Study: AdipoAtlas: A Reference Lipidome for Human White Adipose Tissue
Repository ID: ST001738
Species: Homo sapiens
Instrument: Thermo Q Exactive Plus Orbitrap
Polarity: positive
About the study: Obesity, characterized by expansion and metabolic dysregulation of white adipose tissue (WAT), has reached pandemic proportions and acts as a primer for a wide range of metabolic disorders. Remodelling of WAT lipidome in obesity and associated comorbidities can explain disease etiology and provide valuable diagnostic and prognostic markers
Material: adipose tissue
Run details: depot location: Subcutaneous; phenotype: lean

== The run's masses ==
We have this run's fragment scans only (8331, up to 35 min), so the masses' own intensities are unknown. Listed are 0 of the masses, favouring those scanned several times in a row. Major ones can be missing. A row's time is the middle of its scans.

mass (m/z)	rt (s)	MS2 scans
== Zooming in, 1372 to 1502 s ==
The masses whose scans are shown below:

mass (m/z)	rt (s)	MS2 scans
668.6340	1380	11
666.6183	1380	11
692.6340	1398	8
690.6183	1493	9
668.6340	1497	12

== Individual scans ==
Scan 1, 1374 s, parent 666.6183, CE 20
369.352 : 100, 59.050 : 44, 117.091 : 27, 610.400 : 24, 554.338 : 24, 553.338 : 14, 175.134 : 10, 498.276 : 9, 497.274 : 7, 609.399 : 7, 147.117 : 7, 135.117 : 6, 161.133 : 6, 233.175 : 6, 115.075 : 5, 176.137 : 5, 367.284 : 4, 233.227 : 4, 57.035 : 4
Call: Likely formula C45H76O2 ([M+NH4]+, ion C45H80NO2+). Confidence 0.92. Likely class: Steroids and steroid derivatives.
Assigned peaks:
57.035 C3H5O+
59.050 C3H7O+
115.075 C6H11O2+
117.091 C6H13O2+
135.117 C10H15+
147.117 C11H15+
161.133 C12H17+
233.227 C17H29+
369.352 C27H45+

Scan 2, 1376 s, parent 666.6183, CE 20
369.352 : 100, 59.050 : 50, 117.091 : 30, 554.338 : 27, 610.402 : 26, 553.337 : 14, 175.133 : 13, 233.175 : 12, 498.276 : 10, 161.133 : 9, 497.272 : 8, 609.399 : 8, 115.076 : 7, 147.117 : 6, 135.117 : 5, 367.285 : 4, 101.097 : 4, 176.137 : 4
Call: Lipid CE 18:2 (C45H76O2, [M+NH4]+); chains and positions are not fixed. Confidence 1.00.
Assigned peaks:
59.050 C3H7O+
101.097 C6H13O+
115.076 C6H11O2+
117.091 C6H13O2+
135.117 C10H15+
147.117 C11H15+
161.133 C12H17+
369.352 C27H45+

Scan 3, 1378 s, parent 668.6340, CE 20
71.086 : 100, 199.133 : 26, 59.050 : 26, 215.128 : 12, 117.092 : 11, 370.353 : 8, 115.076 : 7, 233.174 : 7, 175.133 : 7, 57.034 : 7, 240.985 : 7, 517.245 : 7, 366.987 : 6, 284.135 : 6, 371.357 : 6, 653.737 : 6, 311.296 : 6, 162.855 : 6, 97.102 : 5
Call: Best ion formula, uncertain: C45H82NO2+. Confidence 0.54.
Assigned peaks:
57.034 C3H5O+
59.050 C3H7O+
71.086 C5H11+
97.102 C7H13+
115.076 C6H11O2+
117.092 C6H13O2+
311.296 C20H39O2+

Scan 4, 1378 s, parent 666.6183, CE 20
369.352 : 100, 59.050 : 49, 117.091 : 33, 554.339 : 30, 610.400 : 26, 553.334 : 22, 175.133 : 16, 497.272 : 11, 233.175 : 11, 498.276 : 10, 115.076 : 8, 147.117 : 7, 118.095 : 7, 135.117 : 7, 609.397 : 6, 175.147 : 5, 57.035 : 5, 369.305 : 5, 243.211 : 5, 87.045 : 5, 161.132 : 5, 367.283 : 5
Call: Lipid CE 18:2 (C45H76O2, [M+NH4]+); chains and positions are not fixed. Confidence 1.00.
Assigned peaks:
57.035 C3H5O+
59.050 C3H7O+
87.045 C4H7O2+
115.076 C6H11O2+
117.091 C6H13O2+
135.117 C10H15+
147.117 C11H15+
161.132 C12H17+
175.147 C13H19+
243.211 C18H27+
369.352 C27H45+

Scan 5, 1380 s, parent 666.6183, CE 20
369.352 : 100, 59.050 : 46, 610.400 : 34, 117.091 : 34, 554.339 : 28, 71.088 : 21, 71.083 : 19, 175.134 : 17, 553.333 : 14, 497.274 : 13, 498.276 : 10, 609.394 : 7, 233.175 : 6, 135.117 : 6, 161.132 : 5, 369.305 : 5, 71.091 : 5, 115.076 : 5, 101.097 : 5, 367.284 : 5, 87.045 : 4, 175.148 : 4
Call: Probably CE 18:2, C45H76O2, as [M+NH4]+. Confidence 0.90.
Assigned peaks:
59.050 C3H7O+
87.045 C4H7O2+
101.097 C6H13O+
115.076 C6H11O2+
117.091 C6H13O2+
135.117 C10H15+
161.132 C12H17+
175.148 C13H19+
369.352 C27H45+

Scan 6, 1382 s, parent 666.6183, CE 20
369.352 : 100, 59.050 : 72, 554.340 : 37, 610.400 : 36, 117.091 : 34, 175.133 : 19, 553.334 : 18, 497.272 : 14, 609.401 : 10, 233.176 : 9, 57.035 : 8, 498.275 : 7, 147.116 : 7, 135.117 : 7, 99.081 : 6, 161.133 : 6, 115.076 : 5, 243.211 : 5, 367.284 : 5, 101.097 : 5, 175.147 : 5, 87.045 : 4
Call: Lipid CE 18:2 (C45H76O2, [M+NH4]+); chains and positions are not fixed. Confidence 0.94.
Assigned peaks:
57.035 C3H5O+
59.050 C3H7O+
87.045 C4H7O2+
99.081 C6H11O+
101.097 C6H13O+
115.076 C6H11O2+
117.091 C6H13O2+
135.117 C10H15+
147.116 C11H15+
161.133 C12H17+
175.147 C13H19+
243.211 C18H27+
369.352 C27H45+

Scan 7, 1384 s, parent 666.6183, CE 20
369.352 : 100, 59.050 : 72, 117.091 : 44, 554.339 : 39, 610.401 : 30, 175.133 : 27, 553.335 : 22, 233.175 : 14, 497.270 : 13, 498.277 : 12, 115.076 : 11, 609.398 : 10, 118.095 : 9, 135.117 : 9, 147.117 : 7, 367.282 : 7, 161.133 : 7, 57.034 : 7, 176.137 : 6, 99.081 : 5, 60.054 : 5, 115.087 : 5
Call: Lipid CE 18:2 (C45H76O2, [M+NH4]+); chains and positions are not fixed. Confidence 0.95.
Assigned peaks:
57.034 C3H5O+
59.050 C3H7O+
99.081 C6H11O+
115.076 C6H11O2+
117.091 C6H13O2+
135.117 C10H15+
147.117 C11H15+
161.133 C12H17+
369.352 C27H45+

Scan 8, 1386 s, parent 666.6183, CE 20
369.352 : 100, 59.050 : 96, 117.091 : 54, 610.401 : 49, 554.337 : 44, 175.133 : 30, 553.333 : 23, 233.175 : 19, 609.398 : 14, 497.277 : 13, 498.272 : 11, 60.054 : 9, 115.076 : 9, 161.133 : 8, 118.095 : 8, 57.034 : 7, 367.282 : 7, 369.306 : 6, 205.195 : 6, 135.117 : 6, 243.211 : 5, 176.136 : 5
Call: Likely formula C45H76O2 ([M+NH4]+, ion C45H80NO2+). Confidence 0.94. Likely class: Steroids and steroid derivatives.
Assigned peaks:
57.034 C3H5O+
59.050 C3H7O+
115.076 C6H11O2+
117.091 C6H13O2+
135.117 C10H15+
161.133 C12H17+
205.195 C15H25+
243.211 C18H27+
369.352 C27H45+

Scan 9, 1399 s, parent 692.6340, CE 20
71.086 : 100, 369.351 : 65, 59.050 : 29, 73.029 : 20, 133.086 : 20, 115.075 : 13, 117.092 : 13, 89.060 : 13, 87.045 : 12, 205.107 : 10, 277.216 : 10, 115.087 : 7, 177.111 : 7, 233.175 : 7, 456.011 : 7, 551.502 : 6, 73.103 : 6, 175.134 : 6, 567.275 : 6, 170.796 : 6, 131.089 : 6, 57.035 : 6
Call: Likely formula C47H78O2 ([M+NH4]+, ion C47H82NO2+). Confidence 0.73.
Assigned peaks:
57.035 C3H5O+
59.050 C3H7O+
71.086 C5H11+
73.029 C3H5O2+
73.103 C5H13+
87.045 C4H7O2+
115.075 C6H11O2+
117.092 C6H13O2+
277.216 C18H29O2+
369.351 C27H45+
Structure candidates for C47H78O2 [M+NH4]+, most likely first:
CCCCCC=CCC=CCC=CCCCCC(=O)OC1CCC2(C)C(=CCC3C2CCC2(C)C(C(C)CCC(CC)C(C)C)CCC32)C1 8%
CCC=CCC=CCC=CCCCCCCCCC(=O)OC1CCC2(C)C(=CCC3C2CCC2(C)C(C(C)CCC(C)C(C)C)CCC32)C1 3%
other 89%

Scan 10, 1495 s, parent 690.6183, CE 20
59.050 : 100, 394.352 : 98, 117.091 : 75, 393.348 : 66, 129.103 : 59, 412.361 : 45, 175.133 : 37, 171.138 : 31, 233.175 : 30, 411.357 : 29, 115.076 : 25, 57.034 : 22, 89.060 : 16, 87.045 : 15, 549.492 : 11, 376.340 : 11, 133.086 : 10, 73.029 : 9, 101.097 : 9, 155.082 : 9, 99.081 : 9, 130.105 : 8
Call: Ion formula C45H81NNaO2+; adduct and structure open. This ion alone may not settle the call. Confidence 0.94.
Assigned peaks:
57.034 C3H5O+
59.050 C3H7O+
73.029 C3H5O2+
87.045 C4H7O2+
99.081 C6H11O+
101.097 C6H13O+
115.076 C6H11O2+
117.091 C6H13O2+
171.138 C10H19O2+
411.357 C27H48NaO+
412.361 C28H46NO+

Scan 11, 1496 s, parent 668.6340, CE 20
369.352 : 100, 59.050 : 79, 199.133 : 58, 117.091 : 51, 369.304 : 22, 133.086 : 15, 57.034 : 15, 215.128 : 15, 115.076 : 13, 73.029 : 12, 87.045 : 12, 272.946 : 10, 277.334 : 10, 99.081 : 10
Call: Ion formula C45H82NO2+; adduct and structure open. Confidence 1.00. Likely class: Steroids and steroid derivatives.
Assigned peaks:
57.034 C3H5O+
59.050 C3H7O+
73.029 C3H5O2+
87.045 C4H7O2+
99.081 C6H11O+
115.076 C6H11O2+
117.091 C6H13O2+
369.352 C27H45+

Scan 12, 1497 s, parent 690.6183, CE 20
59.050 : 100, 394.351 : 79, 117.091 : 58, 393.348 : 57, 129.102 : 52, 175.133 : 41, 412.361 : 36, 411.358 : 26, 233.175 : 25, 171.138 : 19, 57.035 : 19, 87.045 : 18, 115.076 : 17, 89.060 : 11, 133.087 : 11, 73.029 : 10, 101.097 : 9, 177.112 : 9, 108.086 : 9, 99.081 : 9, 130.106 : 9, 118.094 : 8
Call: Ion formula C45H81NNaO2+; adduct and structure open. This ion alone may not settle the call. Confidence 0.96.
Assigned peaks:
57.035 C3H5O+
59.050 C3H7O+
73.029 C3H5O2+
87.045 C4H7O2+
99.081 C6H11O+
101.097 C6H13O+
115.076 C6H11O2+
117.091 C6H13O2+
171.138 C10H19O2+
394.351 C28H44N+
411.358 C27H48NaO+
412.361 C28H46NO+

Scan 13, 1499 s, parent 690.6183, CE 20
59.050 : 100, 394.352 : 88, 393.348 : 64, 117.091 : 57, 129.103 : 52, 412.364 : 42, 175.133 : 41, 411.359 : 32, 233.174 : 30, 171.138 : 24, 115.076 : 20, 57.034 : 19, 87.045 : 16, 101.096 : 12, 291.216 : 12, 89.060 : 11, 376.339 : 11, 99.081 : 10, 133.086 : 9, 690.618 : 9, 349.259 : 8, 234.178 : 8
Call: Ion formula C45H81NNaO2+; adduct and structure open. This ion alone may not settle the call. Confidence 0.97.
Assigned peaks:
57.034 C3H5O+
59.050 C3H7O+
87.045 C4H7O2+
99.081 C6H11O+
101.096 C6H13O+
115.076 C6H11O2+
117.091 C6H13O2+
171.138 C10H19O2+
690.618 C45H81NNaO2+ (precursor)

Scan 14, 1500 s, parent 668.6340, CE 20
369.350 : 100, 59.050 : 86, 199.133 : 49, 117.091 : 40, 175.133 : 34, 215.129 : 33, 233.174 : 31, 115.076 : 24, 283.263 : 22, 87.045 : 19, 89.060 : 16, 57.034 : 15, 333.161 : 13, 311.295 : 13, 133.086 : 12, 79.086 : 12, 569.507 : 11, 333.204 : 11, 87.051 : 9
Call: Ion formula C45H82NO2+; adduct and structure open. Confidence 0.99. Likely class: Steroids and steroid derivatives.
Assigned peaks:
57.034 C3H5O+
59.050 C3H7O+
87.045 C4H7O2+
115.076 C6H11O2+
117.091 C6H13O2+
283.263 C18H35O2+
311.295 C20H39O2+
369.350 C27H45+

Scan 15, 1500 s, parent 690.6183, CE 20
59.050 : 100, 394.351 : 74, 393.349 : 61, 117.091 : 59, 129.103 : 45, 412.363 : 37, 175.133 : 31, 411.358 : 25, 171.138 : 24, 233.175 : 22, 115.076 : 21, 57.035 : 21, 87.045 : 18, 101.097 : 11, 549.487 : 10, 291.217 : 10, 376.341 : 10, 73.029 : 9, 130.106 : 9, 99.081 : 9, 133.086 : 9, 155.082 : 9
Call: Ion formula C45H81NNaO2+; adduct and structure open. This ion alone may not settle the call. Confidence 0.97.
Assigned peaks:
57.035 C3H5O+
59.050 C3H7O+
73.029 C3H5O2+
87.045 C4H7O2+
99.081 C6H11O+
101.097 C6H13O+
115.076 C6H11O2+
117.091 C6H13O2+
171.138 C10H19O2+

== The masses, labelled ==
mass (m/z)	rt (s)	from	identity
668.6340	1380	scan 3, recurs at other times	tentatively C45H82NO2+ (perhaps background, or a peak's tail)
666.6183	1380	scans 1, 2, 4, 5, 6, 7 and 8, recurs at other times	CE 18:2, C45H76O2 [M+NH4]+ (perhaps background, or a peak's tail)
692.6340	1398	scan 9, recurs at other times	probably C47H78O2 [M+NH4]+ (perhaps background, or a peak's tail)
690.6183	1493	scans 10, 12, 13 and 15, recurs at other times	probably C45H81NNaO2+ (perhaps background, or a peak's tail)
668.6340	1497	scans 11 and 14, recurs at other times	C45H82NO2+ (perhaps background, or a peak's tail)